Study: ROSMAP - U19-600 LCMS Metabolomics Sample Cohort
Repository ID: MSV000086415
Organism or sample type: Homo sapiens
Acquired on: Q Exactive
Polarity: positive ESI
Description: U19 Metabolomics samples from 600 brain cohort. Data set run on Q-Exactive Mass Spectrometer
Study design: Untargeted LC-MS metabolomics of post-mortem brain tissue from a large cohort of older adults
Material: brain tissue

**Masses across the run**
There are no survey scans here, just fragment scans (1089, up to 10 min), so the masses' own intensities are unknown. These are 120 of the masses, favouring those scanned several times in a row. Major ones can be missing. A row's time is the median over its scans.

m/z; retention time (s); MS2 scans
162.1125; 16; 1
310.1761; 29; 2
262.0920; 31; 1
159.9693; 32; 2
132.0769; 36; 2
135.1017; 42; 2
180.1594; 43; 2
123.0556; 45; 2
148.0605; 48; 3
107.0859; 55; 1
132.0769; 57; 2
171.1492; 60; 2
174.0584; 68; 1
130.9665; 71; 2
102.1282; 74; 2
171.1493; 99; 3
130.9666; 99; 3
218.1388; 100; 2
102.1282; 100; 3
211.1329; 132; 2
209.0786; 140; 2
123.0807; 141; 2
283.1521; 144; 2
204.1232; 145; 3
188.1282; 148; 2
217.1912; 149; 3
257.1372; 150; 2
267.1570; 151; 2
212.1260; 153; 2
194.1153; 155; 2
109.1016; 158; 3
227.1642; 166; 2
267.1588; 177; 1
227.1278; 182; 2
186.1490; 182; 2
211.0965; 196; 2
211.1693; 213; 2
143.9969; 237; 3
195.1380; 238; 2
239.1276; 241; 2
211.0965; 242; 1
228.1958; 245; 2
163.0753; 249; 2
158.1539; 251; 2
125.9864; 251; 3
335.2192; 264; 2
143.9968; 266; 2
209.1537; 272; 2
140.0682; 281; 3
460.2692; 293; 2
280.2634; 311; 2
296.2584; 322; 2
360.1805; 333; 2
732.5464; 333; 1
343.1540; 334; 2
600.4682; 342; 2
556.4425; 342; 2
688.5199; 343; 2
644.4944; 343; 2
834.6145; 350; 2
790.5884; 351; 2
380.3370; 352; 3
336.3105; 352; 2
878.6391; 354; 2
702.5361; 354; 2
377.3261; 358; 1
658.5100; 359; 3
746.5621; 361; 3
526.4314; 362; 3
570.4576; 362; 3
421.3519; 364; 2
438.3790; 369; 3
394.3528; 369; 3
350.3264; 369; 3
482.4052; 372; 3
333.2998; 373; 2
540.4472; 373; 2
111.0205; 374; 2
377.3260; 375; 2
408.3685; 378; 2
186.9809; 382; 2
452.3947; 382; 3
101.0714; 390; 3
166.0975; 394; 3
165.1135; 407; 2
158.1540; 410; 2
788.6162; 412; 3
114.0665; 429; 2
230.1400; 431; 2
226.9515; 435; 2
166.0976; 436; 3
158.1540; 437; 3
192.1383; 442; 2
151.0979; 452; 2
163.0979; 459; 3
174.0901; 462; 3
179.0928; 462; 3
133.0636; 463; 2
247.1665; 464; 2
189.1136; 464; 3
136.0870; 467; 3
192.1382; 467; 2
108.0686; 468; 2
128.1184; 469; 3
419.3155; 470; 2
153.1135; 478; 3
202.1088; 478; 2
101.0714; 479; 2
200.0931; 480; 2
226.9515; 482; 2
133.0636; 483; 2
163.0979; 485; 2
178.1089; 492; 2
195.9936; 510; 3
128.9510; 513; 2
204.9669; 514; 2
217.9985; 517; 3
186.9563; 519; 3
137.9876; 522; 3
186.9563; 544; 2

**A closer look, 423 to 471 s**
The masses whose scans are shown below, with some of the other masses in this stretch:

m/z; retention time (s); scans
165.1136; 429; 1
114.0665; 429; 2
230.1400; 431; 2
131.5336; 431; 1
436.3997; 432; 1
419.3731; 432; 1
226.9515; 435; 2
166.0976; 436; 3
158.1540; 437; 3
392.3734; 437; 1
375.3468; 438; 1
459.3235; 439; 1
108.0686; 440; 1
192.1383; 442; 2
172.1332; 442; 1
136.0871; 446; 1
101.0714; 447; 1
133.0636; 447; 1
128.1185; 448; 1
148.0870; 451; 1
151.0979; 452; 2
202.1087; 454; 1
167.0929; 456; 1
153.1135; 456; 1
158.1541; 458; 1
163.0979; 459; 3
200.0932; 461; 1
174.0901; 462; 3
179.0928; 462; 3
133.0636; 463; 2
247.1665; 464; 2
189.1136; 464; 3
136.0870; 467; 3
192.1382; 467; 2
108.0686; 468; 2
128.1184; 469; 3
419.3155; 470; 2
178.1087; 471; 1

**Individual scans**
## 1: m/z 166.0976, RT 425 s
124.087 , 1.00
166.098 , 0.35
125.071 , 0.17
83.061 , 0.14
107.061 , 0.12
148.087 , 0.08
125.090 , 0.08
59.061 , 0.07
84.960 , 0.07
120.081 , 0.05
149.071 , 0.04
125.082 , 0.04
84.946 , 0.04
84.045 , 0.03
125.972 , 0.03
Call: C8H12N3O+; most likely C8H11N3O as [M+H]+. No structure assigned. Estimated probability 0.87.
Annotated peaks: 59.061 = C2H7N2+; 83.061 = C4H7N2+; 107.061 = C6H7N2+; 124.087 = C6H10N3+; 125.071 = C6H9N2O+; 148.087 = C8H10N3+; 149.071 = C8H9N2O+; 166.098 = C8H12N3O+ (precursor)
Chance of each structure for C8H11N3O [M+H]+: N-(2,5-dimethylpyrimidin-4-yl)acetamide, CC(=O)Nc1nc(C)ncc1C (in silico) 0.09; CC(=O)Nc1cnc(C)nc1C (in silico) 0.04; CC(=O)Nc1nc(C)cnc1C (in silico) 0.04; not listed 0.83

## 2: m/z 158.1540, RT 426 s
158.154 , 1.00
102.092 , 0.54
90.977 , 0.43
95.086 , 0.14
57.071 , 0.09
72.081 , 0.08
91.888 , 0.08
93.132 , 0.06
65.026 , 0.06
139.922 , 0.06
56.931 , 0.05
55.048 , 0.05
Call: C9H20NO+; most likely C9H19NO as [M+H]+. No structure assigned. Estimated probability 0.95.
Annotated peaks: 57.071 = C4H9+; 72.081 = C4H10N+; 95.086 = C7H11+; 102.092 = C5H12NO+; 158.154 = C9H20NO+ (precursor)
Chance of each structure for C9H19NO [M+H]+: 3-methyl-N-(2-methylpropyl)butanamide, CC(C)CNC(=O)CC(C)C 0.04; N,N-dibutylformamide, CCCCN(C=O)CCCC 0.04; N-(2-methylpropyl)pentanamide, CCCCC(=O)NCC(C)C 0.04; not listed 0.88

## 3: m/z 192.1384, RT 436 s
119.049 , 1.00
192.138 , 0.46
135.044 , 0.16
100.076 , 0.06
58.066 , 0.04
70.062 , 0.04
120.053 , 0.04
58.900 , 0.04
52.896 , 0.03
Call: Ion formula C12H18NO+; adduct and structure open. Estimated probability 1.00.
Annotated peaks: 58.066 = C3H8N+; 100.076 = C5H10NO+; 119.049 = C8H7O+; 192.138 = C12H18NO+ (precursor)

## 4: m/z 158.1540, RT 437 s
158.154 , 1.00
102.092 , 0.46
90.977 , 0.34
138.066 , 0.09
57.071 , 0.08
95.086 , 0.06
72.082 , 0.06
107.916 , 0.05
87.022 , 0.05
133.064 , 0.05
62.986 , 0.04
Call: C9H20NO+; most likely C9H19NO as [M+H]+. No structure assigned. Estimated probability 0.96.
Annotated peaks: 57.071 = C4H9+; 72.082 = C4H10N+; 95.086 = C7H11+; 102.092 = C5H12NO+; 158.154 = C9H20NO+ (precursor)
Chance of each structure for C9H19NO [M+H]+: 3-methyl-N-(2-methylpropyl)butanamide, CC(C)CNC(=O)CC(C)C 0.04; N,N-dibutylformamide, CCCCN(C=O)CCCC 0.04; N-(2-methylpropyl)pentanamide, CCCCC(=O)NCC(C)C 0.04; not listed 0.88

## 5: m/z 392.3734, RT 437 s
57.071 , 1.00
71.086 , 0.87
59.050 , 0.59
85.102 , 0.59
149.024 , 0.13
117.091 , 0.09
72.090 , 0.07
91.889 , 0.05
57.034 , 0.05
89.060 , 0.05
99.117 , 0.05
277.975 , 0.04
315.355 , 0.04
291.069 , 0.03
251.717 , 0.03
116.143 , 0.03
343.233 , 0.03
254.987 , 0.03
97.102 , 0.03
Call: C22H50NO4+; most likely C22H46O4 as [M+NH4]+. No structure assigned. Estimated probability 0.94.
Annotated peaks: 57.034 = C3H5O+; 57.071 = C4H9+; 59.050 = C3H7O+; 71.086 = C5H11+; 85.102 = C6H13+; 99.117 = C7H15+; 117.091 = C6H13O2+
Chance of each structure for C22H46O4 [M+NH4]+: CCCCCCCCCCCCCOCC(C)OCC(C)OCC(C)O (in silico) 0.10; not listed 0.90

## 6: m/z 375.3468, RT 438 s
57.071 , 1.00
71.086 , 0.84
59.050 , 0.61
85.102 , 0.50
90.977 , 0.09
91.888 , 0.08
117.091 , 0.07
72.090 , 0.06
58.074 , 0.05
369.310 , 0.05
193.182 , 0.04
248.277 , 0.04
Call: Elutes with scan 5, and together they fit one molecule, C22H46O4, as [M+NH4]+ there and [M+H]+ here. So this ion is probably C22H47O4+.
Annotated peaks: 57.071 = C4H9+; 59.050 = C3H7O+; 71.086 = C5H11+; 85.102 = C6H13+; 117.091 = C6H13O2+
Chance of each structure for C22H46O4 [M+H]+: 2-[2-[2-(11-methyldodecoxy)propoxy]propoxy]propan-1-ol, CC(C)CCCCCCCCCCOC(C)COC(C)COC(C)CO 0.09; CCCCCCCCCCCCCOCC(C)OCC(C)OCC(C)O (in silico) 0.07; not listed 0.84

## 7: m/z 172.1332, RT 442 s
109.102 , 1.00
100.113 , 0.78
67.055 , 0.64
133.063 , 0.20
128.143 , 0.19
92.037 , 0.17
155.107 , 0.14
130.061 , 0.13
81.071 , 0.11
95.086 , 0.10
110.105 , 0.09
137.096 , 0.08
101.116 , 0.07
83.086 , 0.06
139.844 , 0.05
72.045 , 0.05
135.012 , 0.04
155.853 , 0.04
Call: Ion formula C9H18NO2+; adduct and structure open. Estimated probability 1.00.
Annotated peaks: 67.055 = C5H7+; 81.071 = C6H9+; 83.086 = C6H11+; 95.086 = C7H11+; 109.102 = C8H13+; 137.096 = C9H13O+; 155.107 = C9H15O2+

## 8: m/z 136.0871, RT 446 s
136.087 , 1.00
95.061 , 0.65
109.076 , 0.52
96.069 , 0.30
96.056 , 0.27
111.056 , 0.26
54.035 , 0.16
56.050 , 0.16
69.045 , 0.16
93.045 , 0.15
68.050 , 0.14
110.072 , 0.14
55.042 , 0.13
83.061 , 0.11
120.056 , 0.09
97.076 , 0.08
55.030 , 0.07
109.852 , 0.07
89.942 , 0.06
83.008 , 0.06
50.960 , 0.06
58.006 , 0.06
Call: Ion formula C7H10N3+; adduct and structure open. Estimated probability 0.94.
Annotated peaks: 54.035 = C3H4N+; 55.030 = C2H3N2+; 56.050 = C3H6N+; 68.050 = C4H6N+; 69.045 = C3H5N2+; 83.061 = C4H7N2+; 93.045 = C5H5N2+; 95.061 = C5H7N2+; 96.056 = C4H6N3+; 97.076 = C5H9N2+; 109.076 = C6H9N2+; 110.072 = C5H8N3+; 120.056 = C6H6N3+; 136.087 = C7H10N3+ (precursor)

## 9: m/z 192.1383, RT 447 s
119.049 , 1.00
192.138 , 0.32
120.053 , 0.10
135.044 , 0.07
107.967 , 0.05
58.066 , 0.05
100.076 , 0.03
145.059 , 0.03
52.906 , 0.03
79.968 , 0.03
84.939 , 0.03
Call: Ion formula C12H18NO+; adduct and structure open. Estimated probability 1.00. Class: Benzene and substituted derivatives.
Annotated peaks: 58.066 = C3H8N+; 119.049 = C8H7O+; 192.138 = C12H18NO+ (precursor)

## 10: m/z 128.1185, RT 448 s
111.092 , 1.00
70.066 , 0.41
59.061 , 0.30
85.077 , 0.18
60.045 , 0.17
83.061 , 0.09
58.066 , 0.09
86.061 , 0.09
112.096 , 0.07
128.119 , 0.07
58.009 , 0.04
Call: Ion formula C6H14N3+; adduct and structure open. Estimated probability 1.00.
Annotated peaks: 58.066 = C3H8N+; 59.061 = C2H7N2+; 70.066 = C4H8N+; 83.061 = C4H7N2+; 85.077 = C4H9N2+; 111.092 = C6H11N2+; 128.119 = C6H14N3+ (precursor)
Chance of each structure for C6H13N3 [M+H]+: 2-(2-methyl-4,5-dihydroimidazol-1-yl)ethanamine, CC1=NCCN1CCN 0.10; not listed 0.90

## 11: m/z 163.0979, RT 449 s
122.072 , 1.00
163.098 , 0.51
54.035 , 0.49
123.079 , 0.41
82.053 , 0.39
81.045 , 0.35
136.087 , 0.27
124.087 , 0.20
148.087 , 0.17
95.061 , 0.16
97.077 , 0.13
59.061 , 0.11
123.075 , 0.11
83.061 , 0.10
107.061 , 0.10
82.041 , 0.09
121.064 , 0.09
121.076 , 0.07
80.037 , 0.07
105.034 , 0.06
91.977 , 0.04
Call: Ion formula C8H11N4+; adduct and structure open. Estimated probability 1.00.
Annotated peaks: 54.035 = C3H4N+; 59.061 = C2H7N2+; 81.045 = C4H5N2+; 82.041 = C3H4N3+; 83.061 = C4H7N2+; 95.061 = C5H7N2+; 97.077 = C5H9N2+; 107.061 = C6H7N2+; 121.076 = C7H9N2+; 122.072 = C6H8N3+; 123.079 = C6H9N3+•; 124.087 = C6H10N3+; 136.087 = C7H10N3+; 163.098 = C8H11N4+ (precursor)

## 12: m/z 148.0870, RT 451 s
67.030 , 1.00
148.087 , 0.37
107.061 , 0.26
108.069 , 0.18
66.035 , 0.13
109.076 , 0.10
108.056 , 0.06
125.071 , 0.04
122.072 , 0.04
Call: Ion formula C8H10N3+; adduct and structure open. Estimated probability 1.00.
Annotated peaks: 66.035 = C4H4N+; 67.030 = C3H3N2+; 107.061 = C6H7N2+; 108.056 = C5H6N3+; 108.069 = C6H8N2+•; 109.076 = C6H9N2+; 148.087 = C8H10N3+ (precursor)
Chance of each structure for C8H9N3 [M+H]+: 5,7-dimethylimidazo[1,2-a]pyrimidine, Cc1cc(C)n2ccnc2n1 0.19; not listed 0.81

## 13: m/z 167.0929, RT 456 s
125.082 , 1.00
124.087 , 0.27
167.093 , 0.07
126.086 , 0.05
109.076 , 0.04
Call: C7H11N4O+; most likely C7H10N4O as [M+H]+. No structure assigned. Estimated probability 0.95. Class: Organonitrogen compounds.
Annotated peaks: 109.076 = C6H9N2+; 124.087 = C6H10N3+; 125.082 = C5H9N4+; 167.093 = C7H11N4O+ (precursor)
Chance of each structure for C7H10N4O [M+H]+: CC(=O)Nc1nc(C)nc(C)n1 (in silico) 0.06; CC(=O)Nc1nnc(C)c(C)n1 (in silico) 0.05; N-[6-(methylamino)pyrimidin-4-yl]acetamide, CNc1cc(NC(C)=O)ncn1 0.04; not listed 0.85

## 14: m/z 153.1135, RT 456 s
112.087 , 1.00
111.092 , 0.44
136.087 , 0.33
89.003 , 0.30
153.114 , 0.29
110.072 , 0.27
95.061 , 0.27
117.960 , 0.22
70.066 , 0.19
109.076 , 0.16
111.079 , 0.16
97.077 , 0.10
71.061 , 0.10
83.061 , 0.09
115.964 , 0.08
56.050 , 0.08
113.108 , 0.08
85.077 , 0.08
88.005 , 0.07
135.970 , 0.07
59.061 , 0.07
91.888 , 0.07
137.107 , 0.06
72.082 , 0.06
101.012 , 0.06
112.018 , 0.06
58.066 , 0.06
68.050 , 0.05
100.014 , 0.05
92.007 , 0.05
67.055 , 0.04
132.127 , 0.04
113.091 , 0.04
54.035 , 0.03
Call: Ion formula C7H13N4+; adduct and structure open. Estimated probability 1.00.
Annotated peaks: 56.050 = C3H6N+; 58.066 = C3H8N+; 59.061 = C2H7N2+; 67.055 = C5H7+; 68.050 = C4H6N+; 70.066 = C4H8N+; 71.061 = C3H7N2+; 72.082 = C4H10N+; 83.061 = C4H7N2+; 85.077 = C4H9N2+; 95.061 = C5H7N2+; 97.077 = C5H9N2+; 109.076 = C6H9N2+; 110.072 = C5H8N3+; 111.092 = C6H11N2+; 112.087 = C5H10N3+; 113.108 = C6H13N2+; 136.087 = C7H10N3+; 153.114 = C7H13N4+ (precursor)

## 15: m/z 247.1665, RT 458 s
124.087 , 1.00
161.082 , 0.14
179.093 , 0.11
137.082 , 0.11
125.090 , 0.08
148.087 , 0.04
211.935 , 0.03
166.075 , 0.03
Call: Ion formula C12H19N6+; adduct and structure open. Estimated probability 0.97.
Annotated peaks: 124.087 = C6H10N3+; 137.082 = C6H9N4+; 148.087 = C8H10N3+; 161.082 = C8H9N4+

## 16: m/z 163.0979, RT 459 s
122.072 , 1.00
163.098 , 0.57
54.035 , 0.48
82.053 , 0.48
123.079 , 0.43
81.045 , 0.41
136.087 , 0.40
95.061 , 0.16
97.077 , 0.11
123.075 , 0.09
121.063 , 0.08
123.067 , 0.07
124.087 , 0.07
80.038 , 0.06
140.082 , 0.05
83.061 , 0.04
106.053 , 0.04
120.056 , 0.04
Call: Ion formula C8H11N4+; adduct and structure open. Estimated probability 1.00.
Annotated peaks: 54.035 = C3H4N+; 81.045 = C4H5N2+; 83.061 = C4H7N2+; 95.061 = C5H7N2+; 97.077 = C5H9N2+; 122.072 = C6H8N3+; 123.067 = C5H7N4+; 123.079 = C6H9N3+•; 124.087 = C6H10N3+; 136.087 = C7H10N3+; 163.098 = C8H11N4+ (precursor)

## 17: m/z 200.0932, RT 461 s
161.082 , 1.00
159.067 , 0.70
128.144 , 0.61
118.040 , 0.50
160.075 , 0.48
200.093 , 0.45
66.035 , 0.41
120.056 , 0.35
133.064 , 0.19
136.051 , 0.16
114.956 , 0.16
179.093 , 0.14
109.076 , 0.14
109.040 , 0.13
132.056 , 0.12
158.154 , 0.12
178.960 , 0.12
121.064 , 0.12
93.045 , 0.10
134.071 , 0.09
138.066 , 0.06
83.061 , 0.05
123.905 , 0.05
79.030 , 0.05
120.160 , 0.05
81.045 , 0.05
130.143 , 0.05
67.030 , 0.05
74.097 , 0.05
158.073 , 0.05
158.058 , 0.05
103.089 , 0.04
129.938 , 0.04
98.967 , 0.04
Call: Ion formula C10H10N5+; adduct and structure open. This ion alone may not settle the call. Estimated probability 0.92.
Annotated peaks: 66.035 = C4H4N+; 67.030 = C3H3N2+; 79.030 = C4H3N2+; 81.045 = C4H5N2+; 83.061 = C4H7N2+; 93.045 = C5H5N2+; 118.040 = C6H4N3+; 120.056 = C6H6N3+; 121.064 = C6H7N3+•; 132.056 = C7H6N3+; 133.064 = C7H7N3+•; 134.071 = C7H8N3+; 158.073 = C9H8N3+; 159.067 = C8H7N4+; 160.075 = C8H8N4+•; 161.082 = C8H9N4+; 200.093 = C10H10N5+ (precursor)

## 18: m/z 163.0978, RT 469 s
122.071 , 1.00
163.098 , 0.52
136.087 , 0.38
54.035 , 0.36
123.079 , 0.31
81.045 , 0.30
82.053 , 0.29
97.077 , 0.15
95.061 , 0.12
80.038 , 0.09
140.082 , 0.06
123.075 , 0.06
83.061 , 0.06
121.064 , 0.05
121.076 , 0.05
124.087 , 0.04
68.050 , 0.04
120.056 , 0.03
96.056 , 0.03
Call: Ion formula C8H11N4+; adduct and structure open. Estimated probability 1.00.
Annotated peaks: 54.035 = C3H4N+; 81.045 = C4H5N2+; 83.061 = C4H7N2+; 95.061 = C5H7N2+; 97.077 = C5H9N2+; 121.076 = C7H9N2+; 122.071 = C6H8N3+; 123.079 = C6H9N3+•; 124.087 = C6H10N3+; 136.087 = C7H10N3+; 163.098 = C8H11N4+ (precursor)

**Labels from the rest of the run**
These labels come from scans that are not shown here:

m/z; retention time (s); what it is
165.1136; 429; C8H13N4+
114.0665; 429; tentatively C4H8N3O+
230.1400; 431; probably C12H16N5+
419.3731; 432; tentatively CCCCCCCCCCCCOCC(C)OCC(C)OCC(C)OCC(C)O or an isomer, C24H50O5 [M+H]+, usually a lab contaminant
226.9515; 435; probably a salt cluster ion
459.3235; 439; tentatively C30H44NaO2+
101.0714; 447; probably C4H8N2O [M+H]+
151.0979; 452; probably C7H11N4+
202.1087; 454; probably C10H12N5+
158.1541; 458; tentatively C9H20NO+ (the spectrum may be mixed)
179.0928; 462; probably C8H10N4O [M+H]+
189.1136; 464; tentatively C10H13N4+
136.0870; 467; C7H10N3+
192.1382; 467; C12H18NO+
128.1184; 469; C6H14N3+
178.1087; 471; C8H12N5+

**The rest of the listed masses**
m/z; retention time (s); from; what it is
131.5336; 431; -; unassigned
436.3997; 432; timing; probably [M+NH4]+ of the molecule that gives 419.3731 (tentatively CCCCCCCCCCCCOCC(C)OCC(C)OCC(C)OCC(C)O or an isomer), usually a lab contaminant
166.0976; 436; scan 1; probably C8H11N3O [M+H]+
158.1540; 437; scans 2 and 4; probably C9H19NO [M+H]+
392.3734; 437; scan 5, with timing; probably [M+NH4]+ of the molecule that gives 375.3468 (C22H46O4)
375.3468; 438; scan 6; probably C22H46O4 [M+H]+
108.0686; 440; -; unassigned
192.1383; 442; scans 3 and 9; C12H18NO+
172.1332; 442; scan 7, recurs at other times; C9H18NO2+ (perhaps background, or a peak's tail)
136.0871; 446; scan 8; C7H10N3+
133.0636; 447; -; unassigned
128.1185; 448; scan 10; C6H14N3+
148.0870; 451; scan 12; C8H10N3+
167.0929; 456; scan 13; probably C7H10N4O [M+H]+
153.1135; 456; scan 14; C7H13N4+
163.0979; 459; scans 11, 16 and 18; C8H11N4+
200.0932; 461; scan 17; probably C10H10N5+
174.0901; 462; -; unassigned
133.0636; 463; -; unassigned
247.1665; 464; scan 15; C12H19N6+
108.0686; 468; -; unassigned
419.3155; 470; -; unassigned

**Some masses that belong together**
- At 432 s, 2 masses probably come from one molecule, tentatively CCCCCCCCCCCCOCC(C)OCC(C)OCC(C)OCC(C)O or an isomer (C24H50O5), usually a lab contaminant: 419.3731 [M+H]+ and 436.3997 [M+NH4]+.
- At 438 s, 2 masses probably come from one molecule, C22H46O4: 375.3468 [M+H]+ and 392.3734 [M+NH4]+.